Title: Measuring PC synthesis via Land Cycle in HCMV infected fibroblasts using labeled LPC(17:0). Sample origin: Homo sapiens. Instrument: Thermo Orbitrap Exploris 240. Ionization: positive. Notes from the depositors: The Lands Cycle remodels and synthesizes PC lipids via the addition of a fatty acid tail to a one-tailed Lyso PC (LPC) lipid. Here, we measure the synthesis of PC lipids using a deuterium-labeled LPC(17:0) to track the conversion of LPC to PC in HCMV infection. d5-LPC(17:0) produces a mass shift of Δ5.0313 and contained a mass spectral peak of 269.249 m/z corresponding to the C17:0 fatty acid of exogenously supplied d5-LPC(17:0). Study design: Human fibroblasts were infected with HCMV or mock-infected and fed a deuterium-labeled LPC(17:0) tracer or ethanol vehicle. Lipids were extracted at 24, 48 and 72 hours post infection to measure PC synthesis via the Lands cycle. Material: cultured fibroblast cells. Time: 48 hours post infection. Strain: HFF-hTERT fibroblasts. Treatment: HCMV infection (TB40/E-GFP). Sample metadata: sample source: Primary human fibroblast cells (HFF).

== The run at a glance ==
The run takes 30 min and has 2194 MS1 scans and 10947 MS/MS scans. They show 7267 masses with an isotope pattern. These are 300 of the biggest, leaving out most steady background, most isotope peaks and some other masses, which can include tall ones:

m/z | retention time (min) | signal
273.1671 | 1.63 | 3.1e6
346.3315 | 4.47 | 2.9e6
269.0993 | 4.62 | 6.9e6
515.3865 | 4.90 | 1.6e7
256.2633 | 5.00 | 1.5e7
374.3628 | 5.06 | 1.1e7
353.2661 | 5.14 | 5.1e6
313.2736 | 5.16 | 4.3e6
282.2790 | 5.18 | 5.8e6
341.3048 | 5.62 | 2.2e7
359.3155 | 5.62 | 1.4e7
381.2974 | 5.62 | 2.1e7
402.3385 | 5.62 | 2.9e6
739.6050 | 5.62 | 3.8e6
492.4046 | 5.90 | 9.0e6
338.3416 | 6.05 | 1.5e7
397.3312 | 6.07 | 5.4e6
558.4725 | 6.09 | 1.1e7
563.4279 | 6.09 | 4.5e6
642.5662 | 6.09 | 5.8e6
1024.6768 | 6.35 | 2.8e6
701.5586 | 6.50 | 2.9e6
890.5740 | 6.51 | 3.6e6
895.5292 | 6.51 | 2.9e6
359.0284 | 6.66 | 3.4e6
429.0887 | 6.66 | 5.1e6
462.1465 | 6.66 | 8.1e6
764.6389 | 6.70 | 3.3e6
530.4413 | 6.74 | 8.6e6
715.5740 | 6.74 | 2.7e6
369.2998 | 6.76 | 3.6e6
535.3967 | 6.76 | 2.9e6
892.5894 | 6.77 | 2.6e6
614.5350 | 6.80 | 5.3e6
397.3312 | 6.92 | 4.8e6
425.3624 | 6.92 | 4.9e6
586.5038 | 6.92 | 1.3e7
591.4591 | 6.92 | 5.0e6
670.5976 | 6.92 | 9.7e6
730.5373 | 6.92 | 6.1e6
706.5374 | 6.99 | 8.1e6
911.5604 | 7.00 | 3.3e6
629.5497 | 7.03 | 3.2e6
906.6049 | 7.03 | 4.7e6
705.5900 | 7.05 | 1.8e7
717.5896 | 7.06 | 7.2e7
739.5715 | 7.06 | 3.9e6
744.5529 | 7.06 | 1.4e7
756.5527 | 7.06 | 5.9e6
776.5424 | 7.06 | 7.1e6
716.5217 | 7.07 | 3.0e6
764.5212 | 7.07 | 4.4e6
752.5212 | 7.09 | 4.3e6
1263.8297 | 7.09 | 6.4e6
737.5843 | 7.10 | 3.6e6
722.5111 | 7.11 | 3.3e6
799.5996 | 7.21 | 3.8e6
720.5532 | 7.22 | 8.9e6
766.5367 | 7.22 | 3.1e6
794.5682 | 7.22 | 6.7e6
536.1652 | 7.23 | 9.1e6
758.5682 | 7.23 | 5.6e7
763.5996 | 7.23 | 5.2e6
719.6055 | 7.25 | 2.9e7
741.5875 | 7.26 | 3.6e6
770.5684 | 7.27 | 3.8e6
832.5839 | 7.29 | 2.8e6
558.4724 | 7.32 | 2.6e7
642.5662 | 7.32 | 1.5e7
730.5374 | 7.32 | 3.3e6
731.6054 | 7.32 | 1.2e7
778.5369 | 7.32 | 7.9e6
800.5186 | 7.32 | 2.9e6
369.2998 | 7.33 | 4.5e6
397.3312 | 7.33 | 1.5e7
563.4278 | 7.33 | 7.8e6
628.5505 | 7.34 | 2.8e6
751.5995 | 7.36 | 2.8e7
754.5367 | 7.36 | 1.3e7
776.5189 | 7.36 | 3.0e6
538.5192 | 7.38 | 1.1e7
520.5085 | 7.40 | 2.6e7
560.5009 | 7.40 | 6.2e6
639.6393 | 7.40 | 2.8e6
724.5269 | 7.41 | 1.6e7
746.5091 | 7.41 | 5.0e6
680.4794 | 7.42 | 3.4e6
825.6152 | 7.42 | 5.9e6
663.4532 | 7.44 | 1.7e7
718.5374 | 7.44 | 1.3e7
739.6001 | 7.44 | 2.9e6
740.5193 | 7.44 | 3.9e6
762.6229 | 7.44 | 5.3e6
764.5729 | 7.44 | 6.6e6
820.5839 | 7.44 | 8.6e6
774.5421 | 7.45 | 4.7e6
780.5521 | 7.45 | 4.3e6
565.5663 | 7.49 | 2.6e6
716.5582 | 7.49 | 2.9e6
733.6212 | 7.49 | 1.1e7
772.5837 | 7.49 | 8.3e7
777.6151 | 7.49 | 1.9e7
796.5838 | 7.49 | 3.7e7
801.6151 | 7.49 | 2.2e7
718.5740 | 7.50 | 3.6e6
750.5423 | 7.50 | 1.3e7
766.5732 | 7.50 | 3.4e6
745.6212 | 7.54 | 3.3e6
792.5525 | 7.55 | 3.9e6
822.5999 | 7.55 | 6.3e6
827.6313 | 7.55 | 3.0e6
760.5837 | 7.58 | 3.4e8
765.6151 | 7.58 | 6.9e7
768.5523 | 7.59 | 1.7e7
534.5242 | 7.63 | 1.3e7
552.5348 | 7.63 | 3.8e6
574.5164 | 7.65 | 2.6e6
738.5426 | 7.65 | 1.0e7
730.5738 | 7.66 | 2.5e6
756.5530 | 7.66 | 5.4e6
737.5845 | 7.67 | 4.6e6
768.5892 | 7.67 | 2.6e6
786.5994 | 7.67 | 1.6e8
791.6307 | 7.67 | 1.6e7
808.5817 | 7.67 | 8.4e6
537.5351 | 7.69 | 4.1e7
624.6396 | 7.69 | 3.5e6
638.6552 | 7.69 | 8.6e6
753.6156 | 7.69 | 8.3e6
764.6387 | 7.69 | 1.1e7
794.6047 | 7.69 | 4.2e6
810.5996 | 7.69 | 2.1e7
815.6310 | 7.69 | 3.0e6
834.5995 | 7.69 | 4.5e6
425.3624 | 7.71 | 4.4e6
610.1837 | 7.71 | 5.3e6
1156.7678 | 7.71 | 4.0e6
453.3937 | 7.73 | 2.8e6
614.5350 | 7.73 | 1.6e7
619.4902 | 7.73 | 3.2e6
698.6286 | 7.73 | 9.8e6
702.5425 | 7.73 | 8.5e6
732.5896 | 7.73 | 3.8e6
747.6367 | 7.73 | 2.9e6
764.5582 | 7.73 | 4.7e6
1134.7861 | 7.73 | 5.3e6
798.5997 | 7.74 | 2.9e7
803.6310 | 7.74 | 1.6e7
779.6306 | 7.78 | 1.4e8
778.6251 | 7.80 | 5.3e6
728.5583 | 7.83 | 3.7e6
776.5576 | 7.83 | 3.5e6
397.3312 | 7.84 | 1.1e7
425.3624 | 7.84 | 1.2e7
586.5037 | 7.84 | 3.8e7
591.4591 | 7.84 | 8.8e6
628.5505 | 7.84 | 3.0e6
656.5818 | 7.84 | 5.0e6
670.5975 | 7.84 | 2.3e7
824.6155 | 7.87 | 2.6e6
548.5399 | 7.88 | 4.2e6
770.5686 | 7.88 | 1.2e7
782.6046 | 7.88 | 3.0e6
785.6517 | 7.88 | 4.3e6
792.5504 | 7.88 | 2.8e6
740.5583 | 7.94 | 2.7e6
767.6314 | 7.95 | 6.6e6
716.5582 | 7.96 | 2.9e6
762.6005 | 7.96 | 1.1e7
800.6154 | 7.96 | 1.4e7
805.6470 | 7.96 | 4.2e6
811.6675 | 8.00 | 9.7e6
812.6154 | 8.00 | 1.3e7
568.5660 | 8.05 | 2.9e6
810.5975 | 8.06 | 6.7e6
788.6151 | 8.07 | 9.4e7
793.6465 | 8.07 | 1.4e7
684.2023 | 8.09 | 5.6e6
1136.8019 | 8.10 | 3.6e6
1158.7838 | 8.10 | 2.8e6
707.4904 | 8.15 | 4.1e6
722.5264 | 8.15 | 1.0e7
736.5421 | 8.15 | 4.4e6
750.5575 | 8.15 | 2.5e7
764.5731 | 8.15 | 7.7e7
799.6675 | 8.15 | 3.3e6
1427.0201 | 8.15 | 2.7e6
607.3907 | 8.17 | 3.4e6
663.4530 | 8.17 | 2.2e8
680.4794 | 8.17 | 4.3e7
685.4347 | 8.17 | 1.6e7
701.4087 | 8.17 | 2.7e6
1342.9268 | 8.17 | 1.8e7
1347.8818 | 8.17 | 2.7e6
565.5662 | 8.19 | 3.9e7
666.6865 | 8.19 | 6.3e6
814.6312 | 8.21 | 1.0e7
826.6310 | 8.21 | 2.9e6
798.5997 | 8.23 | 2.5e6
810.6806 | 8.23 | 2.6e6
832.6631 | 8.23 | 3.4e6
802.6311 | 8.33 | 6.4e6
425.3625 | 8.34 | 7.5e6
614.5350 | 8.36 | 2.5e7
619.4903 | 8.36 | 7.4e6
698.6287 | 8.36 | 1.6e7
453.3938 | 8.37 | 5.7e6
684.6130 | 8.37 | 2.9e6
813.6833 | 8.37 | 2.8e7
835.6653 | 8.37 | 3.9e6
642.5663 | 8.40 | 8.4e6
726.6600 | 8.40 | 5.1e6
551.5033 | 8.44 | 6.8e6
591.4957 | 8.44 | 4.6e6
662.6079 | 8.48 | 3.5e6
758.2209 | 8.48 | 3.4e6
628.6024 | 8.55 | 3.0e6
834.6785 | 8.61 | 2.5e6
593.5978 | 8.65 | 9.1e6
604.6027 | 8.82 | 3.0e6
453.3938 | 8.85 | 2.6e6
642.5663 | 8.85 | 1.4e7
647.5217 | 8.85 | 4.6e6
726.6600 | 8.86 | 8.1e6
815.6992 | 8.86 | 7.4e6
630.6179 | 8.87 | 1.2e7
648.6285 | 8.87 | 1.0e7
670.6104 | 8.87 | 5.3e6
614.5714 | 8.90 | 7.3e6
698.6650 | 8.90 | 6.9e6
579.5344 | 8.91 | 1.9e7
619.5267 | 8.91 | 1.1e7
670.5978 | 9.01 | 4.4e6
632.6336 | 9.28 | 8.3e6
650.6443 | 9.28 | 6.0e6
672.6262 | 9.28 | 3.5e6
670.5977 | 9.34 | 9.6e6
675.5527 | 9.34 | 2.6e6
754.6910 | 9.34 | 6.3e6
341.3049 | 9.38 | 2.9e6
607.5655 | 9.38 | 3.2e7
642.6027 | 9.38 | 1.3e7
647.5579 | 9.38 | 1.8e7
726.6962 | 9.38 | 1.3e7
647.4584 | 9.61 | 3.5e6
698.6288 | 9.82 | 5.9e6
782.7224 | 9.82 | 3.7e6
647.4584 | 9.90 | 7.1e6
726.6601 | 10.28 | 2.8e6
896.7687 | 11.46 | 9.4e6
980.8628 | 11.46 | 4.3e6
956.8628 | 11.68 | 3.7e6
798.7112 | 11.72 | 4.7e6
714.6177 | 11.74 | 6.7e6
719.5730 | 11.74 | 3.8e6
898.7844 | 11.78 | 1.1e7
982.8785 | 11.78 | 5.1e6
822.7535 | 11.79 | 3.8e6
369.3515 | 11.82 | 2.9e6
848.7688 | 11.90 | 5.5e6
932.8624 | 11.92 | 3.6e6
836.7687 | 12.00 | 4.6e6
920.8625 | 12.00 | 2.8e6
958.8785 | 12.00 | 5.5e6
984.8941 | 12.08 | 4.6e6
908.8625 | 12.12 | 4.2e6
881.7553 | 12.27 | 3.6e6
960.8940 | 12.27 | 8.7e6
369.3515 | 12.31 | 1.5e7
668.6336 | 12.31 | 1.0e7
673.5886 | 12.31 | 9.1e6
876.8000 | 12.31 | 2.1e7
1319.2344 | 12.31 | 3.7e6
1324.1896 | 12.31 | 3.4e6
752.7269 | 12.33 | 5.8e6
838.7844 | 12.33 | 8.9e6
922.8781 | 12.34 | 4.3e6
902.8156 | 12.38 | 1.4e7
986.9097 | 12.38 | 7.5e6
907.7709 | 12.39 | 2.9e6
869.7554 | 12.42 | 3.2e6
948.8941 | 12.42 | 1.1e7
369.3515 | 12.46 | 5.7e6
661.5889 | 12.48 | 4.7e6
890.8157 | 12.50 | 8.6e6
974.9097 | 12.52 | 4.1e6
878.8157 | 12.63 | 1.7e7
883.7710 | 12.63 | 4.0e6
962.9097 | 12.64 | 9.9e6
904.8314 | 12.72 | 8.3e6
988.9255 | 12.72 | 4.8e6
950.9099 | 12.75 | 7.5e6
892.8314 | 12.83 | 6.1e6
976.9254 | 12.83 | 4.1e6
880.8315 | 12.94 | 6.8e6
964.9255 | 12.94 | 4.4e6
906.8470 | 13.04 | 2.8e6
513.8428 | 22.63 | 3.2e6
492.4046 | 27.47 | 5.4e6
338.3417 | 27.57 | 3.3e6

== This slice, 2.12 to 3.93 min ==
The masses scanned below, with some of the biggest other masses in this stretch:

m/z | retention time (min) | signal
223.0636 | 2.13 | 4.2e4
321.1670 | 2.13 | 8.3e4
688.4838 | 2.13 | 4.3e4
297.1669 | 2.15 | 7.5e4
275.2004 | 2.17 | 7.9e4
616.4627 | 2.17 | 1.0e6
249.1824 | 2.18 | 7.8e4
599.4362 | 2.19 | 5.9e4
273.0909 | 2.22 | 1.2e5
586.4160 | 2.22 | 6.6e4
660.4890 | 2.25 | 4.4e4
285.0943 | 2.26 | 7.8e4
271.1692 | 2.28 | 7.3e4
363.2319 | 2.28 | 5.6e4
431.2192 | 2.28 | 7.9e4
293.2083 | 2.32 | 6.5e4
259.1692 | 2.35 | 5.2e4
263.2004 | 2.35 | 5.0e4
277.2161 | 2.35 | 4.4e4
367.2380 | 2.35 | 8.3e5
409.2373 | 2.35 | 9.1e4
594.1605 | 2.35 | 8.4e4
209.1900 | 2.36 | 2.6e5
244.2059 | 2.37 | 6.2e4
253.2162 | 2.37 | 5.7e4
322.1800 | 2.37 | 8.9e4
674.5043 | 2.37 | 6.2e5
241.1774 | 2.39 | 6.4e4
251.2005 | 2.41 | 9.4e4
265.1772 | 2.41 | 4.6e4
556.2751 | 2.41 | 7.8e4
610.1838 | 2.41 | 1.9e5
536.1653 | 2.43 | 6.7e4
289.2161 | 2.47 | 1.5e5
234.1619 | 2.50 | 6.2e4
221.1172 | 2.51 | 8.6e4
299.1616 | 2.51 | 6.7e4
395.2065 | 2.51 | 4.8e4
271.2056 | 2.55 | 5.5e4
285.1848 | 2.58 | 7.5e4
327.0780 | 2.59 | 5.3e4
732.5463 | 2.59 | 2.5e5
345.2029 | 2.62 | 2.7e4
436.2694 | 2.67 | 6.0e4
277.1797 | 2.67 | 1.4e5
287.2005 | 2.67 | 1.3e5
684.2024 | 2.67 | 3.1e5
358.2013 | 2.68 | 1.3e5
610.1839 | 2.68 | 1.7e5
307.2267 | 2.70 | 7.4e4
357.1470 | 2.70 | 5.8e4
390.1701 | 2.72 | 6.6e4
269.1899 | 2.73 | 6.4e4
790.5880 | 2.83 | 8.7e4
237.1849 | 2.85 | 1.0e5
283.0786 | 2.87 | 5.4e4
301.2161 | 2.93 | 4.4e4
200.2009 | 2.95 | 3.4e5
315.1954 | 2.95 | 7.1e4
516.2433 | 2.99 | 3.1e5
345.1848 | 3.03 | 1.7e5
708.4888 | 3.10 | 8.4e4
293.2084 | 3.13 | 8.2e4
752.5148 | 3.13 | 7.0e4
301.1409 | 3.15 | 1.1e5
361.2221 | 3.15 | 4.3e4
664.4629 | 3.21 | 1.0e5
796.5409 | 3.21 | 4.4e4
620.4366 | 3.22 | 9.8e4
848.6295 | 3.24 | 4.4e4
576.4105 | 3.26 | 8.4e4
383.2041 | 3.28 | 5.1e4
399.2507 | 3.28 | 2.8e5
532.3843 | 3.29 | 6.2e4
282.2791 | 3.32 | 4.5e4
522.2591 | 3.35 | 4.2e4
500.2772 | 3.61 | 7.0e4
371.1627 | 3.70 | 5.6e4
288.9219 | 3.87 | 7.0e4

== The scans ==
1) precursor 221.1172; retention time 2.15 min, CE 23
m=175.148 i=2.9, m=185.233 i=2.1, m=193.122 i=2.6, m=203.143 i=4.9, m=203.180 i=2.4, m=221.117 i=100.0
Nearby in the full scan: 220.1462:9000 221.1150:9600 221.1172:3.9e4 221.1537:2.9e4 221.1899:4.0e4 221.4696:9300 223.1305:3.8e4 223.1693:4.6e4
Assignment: Precursor loses CO to 193.122. Tentative composition C13H17O3+. A better scan would help confirm this. The spectrum may be mixed.

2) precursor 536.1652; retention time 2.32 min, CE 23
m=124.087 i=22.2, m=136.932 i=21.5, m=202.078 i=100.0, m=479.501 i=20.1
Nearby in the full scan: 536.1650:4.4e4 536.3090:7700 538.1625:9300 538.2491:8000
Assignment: Likely siloxane background ion. A better scan would help confirm this.

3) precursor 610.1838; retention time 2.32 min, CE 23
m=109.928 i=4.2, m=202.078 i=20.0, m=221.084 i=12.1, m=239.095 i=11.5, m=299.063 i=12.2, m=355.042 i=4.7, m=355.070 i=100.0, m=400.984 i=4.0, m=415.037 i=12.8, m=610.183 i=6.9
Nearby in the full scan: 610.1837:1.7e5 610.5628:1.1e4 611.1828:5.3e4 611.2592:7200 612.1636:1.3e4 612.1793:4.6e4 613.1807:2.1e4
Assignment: Likely siloxane background ion.

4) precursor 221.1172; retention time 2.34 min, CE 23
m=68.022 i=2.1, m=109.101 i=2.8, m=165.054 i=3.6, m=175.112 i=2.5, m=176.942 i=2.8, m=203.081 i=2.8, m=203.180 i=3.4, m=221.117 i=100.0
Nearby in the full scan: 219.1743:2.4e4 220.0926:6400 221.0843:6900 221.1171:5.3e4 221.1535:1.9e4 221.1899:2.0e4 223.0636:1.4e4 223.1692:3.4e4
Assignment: Precursor loses CH2O2 to 175.112, C4H8 to 165.054. Fragments: 175.112 C12H15O+, 165.054 C9H9O3+, 109.101 C8H13+. Tentative composition C13H17O3+.

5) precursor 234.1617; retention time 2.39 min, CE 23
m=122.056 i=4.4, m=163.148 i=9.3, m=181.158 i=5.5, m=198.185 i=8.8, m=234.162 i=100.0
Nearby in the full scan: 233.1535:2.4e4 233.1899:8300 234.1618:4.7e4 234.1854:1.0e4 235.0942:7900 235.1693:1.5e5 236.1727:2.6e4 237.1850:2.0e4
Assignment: Precursor loses HCl to 198.185. Tentative composition C12H25ClNO+. A better scan would help confirm this.

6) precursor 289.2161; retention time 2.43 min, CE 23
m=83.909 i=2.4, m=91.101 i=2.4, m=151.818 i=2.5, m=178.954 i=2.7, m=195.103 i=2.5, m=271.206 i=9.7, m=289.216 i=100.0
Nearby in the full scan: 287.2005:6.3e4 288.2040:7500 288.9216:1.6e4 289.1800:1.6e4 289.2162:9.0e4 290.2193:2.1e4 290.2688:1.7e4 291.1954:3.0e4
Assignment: Precursor loses H2O to 271.206. Ion C19H29O2+, likely [M+H]+ of C19H28O2; structure open.

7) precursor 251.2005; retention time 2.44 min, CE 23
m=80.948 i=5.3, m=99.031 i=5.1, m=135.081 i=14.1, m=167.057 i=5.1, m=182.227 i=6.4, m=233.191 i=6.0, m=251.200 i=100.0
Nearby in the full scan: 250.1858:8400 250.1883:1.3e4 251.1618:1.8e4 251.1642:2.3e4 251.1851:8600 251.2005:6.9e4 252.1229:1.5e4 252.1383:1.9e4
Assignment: Precursor loses H2O to 233.191. Peaks explained: 233.191 C16H25O+, 135.081 C9H11O+. Tentative composition C16H27O2+.

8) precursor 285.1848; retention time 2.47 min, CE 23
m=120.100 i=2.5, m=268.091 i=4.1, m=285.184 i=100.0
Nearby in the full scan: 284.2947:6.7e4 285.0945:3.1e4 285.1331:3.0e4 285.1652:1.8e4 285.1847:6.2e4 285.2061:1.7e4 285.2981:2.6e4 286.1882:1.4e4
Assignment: Tentative composition C19H25O2+. A better scan would help confirm this. The spectrum may be mixed.

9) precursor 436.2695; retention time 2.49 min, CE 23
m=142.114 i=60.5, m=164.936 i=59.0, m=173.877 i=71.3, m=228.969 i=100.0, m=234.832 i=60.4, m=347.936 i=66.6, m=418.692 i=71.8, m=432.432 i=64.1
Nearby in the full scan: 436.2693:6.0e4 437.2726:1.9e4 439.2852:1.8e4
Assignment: Tentative composition C24H38NO6+. This ion alone may not settle the call. Some main peaks are unassigned, so the spectrum may be mixed.

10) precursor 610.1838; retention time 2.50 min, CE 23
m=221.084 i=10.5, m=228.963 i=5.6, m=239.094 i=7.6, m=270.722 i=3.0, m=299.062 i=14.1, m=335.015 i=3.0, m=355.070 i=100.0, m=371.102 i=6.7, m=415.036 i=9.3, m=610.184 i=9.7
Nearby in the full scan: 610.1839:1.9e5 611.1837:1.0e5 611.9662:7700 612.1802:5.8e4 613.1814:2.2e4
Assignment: Likely siloxane background ion.

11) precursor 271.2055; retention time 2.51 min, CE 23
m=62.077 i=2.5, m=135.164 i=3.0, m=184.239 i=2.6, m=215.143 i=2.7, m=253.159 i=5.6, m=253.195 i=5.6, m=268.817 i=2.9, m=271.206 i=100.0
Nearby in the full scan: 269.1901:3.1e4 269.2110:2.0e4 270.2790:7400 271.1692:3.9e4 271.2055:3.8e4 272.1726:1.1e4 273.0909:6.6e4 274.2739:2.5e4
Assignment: Comes out with scan 6, which has this ion among its fragments, so it may be a piece broken off in the ion source. From this scan alone: Precursor loses H2O to 253.195, C4H8 to 215.143. Fragment formulas: 253.195 C19H25+, 215.143 C15H19O+. Tentative composition C19H27O+. The spectrum may be mixed.

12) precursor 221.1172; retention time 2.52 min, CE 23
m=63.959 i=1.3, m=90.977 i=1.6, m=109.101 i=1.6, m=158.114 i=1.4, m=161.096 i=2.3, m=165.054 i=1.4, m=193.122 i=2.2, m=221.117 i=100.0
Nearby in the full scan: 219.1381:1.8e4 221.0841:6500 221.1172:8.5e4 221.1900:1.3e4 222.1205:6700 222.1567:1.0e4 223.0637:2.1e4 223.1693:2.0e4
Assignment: Precursor loses CO to 193.122, C4H8 to 165.054, C2H4O2 to 161.096. Tentative composition C13H17O3+.

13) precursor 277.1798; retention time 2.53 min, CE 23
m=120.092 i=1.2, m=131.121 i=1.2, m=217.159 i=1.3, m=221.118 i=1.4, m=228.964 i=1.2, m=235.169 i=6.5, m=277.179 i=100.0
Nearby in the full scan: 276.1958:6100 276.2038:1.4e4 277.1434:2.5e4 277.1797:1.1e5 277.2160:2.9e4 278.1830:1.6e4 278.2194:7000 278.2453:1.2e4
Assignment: Assigned ions: 235.169 C15H23O2+, 221.118 C13H17O3+, 217.159 C15H21O+. Ion formula C17H25O3+; adduct and structure open.
Chance of each structure for C17H24O3 [M+H]+:
- CC(=O)OC1CC(C)C2C3C1C2(C)C=CC(=O)C3(C)C: 14%
- CC(=O)OC1C(=O)C(=C(C)C)CC2(C)C1=CCCC2C: 3%
- other: 83%

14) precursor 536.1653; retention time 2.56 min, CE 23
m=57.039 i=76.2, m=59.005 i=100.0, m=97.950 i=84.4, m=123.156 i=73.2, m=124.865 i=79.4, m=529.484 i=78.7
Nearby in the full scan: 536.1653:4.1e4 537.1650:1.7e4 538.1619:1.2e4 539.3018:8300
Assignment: Likely siloxane background ion. A better scan would help confirm this.

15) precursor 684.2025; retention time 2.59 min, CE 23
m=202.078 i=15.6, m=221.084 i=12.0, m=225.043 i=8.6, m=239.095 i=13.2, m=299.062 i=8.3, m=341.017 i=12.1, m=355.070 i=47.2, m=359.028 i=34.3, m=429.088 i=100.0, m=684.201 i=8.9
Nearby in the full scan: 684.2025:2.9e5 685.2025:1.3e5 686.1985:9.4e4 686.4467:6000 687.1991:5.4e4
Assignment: Likely siloxane background ion.

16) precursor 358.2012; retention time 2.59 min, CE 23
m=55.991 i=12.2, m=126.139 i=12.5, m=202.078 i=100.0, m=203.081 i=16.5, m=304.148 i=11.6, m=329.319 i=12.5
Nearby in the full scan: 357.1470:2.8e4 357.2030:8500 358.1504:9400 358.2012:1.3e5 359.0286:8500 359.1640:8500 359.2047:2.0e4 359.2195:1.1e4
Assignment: Tentative composition C21H28NO4+. A better scan would help confirm this. Some main peaks are unassigned, so the spectrum may be mixed.

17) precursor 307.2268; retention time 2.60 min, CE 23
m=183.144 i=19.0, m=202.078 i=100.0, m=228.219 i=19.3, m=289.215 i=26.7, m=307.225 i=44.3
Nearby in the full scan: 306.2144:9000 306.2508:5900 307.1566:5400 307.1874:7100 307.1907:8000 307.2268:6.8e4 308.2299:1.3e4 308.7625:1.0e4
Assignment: Tentative composition C19H31O3+.

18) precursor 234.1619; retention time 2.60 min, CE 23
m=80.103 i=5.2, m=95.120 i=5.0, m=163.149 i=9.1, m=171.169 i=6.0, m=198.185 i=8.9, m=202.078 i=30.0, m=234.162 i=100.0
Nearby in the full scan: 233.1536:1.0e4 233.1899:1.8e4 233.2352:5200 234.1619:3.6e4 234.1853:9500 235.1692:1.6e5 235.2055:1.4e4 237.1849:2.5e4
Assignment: Precursor loses HCl to 198.185. Tentative composition C12H25ClNO+. A better scan would help confirm this.

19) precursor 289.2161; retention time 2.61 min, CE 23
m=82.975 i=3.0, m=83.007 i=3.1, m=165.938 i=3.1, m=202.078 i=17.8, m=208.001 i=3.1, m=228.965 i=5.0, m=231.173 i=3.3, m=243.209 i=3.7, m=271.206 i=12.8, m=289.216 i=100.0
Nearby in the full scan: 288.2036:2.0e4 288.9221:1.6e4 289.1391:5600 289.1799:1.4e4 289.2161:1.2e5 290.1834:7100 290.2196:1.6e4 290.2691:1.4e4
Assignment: Precursor loses H2O to 271.206. Ion formula C19H29O2+; adduct and structure open. A better scan would help confirm this.

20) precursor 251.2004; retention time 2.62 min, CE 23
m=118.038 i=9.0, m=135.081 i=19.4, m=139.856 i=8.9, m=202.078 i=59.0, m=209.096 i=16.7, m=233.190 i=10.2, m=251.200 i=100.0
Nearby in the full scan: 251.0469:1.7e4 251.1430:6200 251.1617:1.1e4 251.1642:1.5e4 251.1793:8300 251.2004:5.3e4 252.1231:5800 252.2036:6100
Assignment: Tentative composition C16H27O2+. A better scan would help confirm this. The spectrum may be mixed.

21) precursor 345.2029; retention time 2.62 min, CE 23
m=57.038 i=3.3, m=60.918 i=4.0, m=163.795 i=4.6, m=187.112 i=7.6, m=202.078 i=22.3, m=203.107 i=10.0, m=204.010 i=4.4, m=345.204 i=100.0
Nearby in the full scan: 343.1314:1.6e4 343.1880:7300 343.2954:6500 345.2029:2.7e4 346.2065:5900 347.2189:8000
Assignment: Not annotated.

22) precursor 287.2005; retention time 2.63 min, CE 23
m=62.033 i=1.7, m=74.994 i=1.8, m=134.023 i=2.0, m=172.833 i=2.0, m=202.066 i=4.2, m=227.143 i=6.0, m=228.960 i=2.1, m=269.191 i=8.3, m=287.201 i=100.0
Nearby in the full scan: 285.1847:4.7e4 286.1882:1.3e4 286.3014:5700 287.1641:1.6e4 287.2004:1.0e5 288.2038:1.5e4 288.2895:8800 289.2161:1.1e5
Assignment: Precursor loses H2O to 269.191. Fragment formulas: 269.191 C19H25O+, 227.143 C16H19O+. Tentative composition C19H27O2+.
Chance of each structure for C19H26O2 [M+H]+:
- COc1cc2c(cc1C(C)C)C=C1C(C)(O)CCCC12C: 13%
- androst-5-ene-3,17-dione, CC12CCC3C(CC=C4CC(=O)CCC43C)C1CCC2=O: 6%
- CC12CCC3C(C(=O)C=C4CCCCC43C)C1CCC2=O: 4%
- other: 77%

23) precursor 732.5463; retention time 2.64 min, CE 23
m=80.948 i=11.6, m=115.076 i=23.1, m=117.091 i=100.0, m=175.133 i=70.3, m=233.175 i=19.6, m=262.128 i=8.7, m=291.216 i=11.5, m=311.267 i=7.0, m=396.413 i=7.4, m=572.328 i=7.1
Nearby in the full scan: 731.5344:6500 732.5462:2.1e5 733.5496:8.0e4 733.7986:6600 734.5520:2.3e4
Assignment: Fragment formulas: 175.133 C9H19O3+, 117.091 C6H13O2+, 115.076 C6H11O2+. [M+NH4]+ of C36H74O13, probably PPG (12), CC(O)COC(C)COC(C)COC(C)COC(C)COC(C)COC(C)COC(C)COC(C)COC(C)COC(C)COC(C)CO.
Chance of each structure for C36H74O13 [M+NH4]+:
- PPG (12), CC(O)COC(C)COC(C)COC(C)COC(C)COC(C)COC(C)COC(C)COC(C)COC(C)COC(C)COC(C)CO: 86%
- other: 14%

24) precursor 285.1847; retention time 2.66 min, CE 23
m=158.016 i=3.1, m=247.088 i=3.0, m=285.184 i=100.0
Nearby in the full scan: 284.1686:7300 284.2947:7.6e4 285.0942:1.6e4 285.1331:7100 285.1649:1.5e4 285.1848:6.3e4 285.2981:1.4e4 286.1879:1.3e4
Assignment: Tentative composition C19H25O2+. A better scan would help confirm this.

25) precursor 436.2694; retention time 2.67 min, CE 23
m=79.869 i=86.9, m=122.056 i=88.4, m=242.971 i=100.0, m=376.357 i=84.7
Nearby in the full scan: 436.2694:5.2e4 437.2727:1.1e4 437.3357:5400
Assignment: Tentative composition C24H38NO6+. This ion alone may not settle the call. Some main peaks are unassigned, so the spectrum may be mixed.

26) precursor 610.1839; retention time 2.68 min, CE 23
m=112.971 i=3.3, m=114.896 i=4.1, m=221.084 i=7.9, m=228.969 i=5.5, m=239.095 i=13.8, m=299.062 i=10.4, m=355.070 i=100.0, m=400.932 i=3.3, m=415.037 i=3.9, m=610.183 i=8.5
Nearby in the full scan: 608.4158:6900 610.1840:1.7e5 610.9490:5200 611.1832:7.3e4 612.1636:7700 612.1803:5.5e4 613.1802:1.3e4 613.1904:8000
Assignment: Likely siloxane background ion.

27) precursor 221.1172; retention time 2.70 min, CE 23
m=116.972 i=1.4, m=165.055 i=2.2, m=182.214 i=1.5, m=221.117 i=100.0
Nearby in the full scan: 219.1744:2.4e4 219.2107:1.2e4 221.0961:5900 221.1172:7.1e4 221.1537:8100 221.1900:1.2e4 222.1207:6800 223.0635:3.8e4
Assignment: Precursor loses C4H8 to 165.055. Tentative composition C13H17O3+.

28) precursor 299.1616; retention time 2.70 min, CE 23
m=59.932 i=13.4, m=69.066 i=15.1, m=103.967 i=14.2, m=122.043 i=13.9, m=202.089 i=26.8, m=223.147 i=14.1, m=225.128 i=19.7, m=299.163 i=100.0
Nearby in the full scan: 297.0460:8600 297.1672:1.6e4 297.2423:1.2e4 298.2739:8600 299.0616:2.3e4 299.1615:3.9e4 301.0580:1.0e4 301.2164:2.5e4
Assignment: Ion formula C17H24NaO3+; adduct and structure open. This ion alone may not settle the call.

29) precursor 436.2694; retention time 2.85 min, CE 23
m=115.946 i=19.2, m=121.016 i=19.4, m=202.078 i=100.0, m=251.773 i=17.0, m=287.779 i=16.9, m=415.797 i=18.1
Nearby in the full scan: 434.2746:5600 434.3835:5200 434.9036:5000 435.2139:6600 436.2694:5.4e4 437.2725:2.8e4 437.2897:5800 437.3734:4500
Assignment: Candidate ion formulas, none certain: C24H38NO6+, score 0.25.

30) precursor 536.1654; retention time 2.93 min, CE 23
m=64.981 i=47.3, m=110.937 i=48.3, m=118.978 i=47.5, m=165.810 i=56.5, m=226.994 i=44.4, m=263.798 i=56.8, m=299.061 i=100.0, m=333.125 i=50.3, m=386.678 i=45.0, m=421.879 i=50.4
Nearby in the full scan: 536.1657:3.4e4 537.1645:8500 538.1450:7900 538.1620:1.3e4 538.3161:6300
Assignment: Likely siloxane background ion. A better scan would help confirm this.

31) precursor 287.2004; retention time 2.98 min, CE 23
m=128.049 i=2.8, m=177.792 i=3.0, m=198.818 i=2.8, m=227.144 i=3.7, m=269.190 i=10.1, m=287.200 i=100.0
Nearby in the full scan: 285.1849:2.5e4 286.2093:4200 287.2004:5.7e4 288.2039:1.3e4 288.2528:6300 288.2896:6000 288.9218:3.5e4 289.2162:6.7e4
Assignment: Assigned product ions: 269.190 C19H25O+, 227.144 C16H19O+. Ion formula C19H27O2+; adduct and structure open.
Chance of each structure for C19H26O2 [M+H]+:
- CC12CCC3C(C(=O)C=C4CCCCC43C)C1CCC2=O: 15%
- CC12CCC3C(CCC45CC(=O)CCC34C5)C1CCC2=O: 5%
- androst-5-ene-3,17-dione, CC12CCC3C(CC=C4CC(=O)CCC43C)C1CCC2=O: 5%
- other: 75%

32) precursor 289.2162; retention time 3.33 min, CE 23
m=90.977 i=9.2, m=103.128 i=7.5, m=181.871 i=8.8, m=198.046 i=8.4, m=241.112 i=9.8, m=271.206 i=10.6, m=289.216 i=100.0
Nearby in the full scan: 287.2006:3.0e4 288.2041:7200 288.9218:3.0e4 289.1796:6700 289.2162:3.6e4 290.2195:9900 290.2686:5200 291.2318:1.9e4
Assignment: Precursor loses H2O to 271.206. Tentative composition C19H29O2+. The spectrum may be mixed.

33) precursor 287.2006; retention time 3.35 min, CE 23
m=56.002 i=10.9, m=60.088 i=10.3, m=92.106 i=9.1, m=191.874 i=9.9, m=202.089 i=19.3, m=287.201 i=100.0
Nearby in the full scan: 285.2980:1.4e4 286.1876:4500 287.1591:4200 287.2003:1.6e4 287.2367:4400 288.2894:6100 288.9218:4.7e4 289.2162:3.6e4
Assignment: Ion formula C19H27O2+; adduct and structure open. A better scan would help confirm this.

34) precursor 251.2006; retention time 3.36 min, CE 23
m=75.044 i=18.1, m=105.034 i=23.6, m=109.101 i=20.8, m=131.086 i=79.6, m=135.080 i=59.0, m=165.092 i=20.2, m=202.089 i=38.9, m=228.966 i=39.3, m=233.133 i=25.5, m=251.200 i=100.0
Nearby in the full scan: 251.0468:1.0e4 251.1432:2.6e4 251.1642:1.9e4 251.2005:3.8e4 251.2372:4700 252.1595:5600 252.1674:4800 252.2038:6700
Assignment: Fragments: 135.080 C9H11O+, 131.086 C10H11+, 105.034 C7H5O+. Tentative composition C16H27O2+. The spectrum may be mixed.

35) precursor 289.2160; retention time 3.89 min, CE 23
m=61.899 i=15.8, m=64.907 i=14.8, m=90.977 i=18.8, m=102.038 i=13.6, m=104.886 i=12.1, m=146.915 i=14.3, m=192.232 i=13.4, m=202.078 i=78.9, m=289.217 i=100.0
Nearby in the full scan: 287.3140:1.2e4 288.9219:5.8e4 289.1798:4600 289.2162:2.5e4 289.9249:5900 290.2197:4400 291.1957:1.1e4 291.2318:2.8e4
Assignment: Ion formula C19H29O2+; adduct and structure open. A better scan would help confirm this. Some main peaks are unassigned, so the spectrum may be mixed. The spectrum may be mixed.

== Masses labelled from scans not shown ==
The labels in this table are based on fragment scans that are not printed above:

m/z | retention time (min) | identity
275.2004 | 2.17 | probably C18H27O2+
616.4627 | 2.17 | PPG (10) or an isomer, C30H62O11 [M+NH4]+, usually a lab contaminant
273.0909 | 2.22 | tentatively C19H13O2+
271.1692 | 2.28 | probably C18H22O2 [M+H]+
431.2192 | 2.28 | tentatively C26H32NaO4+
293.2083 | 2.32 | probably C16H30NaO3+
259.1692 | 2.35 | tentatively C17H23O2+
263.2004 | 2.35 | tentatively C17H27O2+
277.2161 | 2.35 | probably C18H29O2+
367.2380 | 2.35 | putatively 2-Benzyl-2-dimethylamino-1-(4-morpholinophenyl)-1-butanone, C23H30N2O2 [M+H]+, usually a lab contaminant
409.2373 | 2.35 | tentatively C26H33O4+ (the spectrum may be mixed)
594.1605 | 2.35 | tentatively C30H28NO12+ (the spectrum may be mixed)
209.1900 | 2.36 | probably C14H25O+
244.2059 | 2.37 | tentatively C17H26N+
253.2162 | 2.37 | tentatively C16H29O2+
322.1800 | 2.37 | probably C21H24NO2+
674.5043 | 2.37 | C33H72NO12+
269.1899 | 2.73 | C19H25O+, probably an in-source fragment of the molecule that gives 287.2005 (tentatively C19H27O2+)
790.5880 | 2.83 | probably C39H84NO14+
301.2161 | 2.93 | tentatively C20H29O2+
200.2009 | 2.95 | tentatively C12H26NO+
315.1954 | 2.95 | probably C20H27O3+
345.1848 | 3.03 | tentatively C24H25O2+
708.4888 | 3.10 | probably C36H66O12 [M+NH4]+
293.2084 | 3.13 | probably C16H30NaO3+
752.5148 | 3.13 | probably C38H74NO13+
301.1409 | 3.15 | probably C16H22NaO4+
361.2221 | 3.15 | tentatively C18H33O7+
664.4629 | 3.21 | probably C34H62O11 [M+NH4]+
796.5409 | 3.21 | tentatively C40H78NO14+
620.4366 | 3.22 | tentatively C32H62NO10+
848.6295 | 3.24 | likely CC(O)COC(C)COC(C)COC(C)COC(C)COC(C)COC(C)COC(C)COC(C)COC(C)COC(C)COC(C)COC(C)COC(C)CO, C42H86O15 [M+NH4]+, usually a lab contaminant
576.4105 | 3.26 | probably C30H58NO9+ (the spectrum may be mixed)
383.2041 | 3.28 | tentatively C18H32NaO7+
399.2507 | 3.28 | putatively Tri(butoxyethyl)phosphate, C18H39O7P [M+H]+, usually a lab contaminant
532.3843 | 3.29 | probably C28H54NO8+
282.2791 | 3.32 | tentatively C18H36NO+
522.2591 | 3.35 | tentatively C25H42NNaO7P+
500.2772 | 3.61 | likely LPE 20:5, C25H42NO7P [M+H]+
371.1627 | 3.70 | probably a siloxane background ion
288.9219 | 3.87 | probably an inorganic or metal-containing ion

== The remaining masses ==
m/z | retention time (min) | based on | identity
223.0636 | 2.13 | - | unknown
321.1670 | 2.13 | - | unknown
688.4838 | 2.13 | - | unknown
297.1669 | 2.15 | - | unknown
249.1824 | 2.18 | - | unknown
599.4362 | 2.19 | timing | probably [M+H]+ of the molecule that gives 616.4627 (PPG (10) or an isomer), usually a lab contaminant
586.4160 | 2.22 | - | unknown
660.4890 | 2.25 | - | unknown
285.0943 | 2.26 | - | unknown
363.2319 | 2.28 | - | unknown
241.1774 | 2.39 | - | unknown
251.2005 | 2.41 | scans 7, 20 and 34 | tentatively C16H27O2+
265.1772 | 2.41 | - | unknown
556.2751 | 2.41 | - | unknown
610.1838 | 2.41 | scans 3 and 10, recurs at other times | probably a siloxane background ion (perhaps background, or a peak's tail)
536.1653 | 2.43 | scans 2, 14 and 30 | probably a siloxane background ion
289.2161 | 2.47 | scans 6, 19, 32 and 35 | probably C19H28O2 [M+H]+
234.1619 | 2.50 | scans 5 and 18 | tentatively C12H25ClNO+
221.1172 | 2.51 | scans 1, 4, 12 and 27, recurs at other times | tentatively C13H17O3+ (the spectrum may be mixed) (perhaps background, or a peak's tail)
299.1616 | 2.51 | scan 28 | probably C17H24NaO3+
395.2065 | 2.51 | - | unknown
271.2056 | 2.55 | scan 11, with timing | C19H27O+, probably an in-source fragment of the molecule that gives 289.2161 (C19H28O2)
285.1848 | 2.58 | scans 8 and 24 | tentatively C19H25O2+ (the spectrum may be mixed)
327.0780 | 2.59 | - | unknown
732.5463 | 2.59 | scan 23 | likely PPG (12), C36H74O13 [M+NH4]+, usually a lab contaminant
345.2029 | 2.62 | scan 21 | unknown
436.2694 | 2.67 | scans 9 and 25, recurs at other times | tentatively C24H38NO6+ (the spectrum may be mixed) (perhaps background, or a peak's tail)
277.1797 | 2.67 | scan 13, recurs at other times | C17H25O3+ (perhaps background, or a peak's tail)
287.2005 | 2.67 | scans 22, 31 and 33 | tentatively C19H27O2+
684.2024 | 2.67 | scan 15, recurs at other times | probably a siloxane background ion (perhaps background, or a peak's tail)
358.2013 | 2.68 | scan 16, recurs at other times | tentatively C21H28NO4+ (the spectrum may be mixed) (perhaps background, or a peak's tail)
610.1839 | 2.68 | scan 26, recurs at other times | probably a siloxane background ion (perhaps background, or a peak's tail)
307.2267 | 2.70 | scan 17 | tentatively C19H31O3+
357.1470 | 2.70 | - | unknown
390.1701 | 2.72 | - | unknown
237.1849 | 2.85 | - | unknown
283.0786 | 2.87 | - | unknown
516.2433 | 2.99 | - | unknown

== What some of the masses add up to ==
- At 2.17 min, 2 masses probably come from one molecule, PPG (10) or an isomer (C30H62O11), usually a lab contaminant: 616.4627 [M+NH4]+ and 599.4362 [M+H]+.
- At 2.47 min, 2 masses probably come from one molecule, C19H28O2: 289.2161 [M+H]+ and 271.2056 fragment.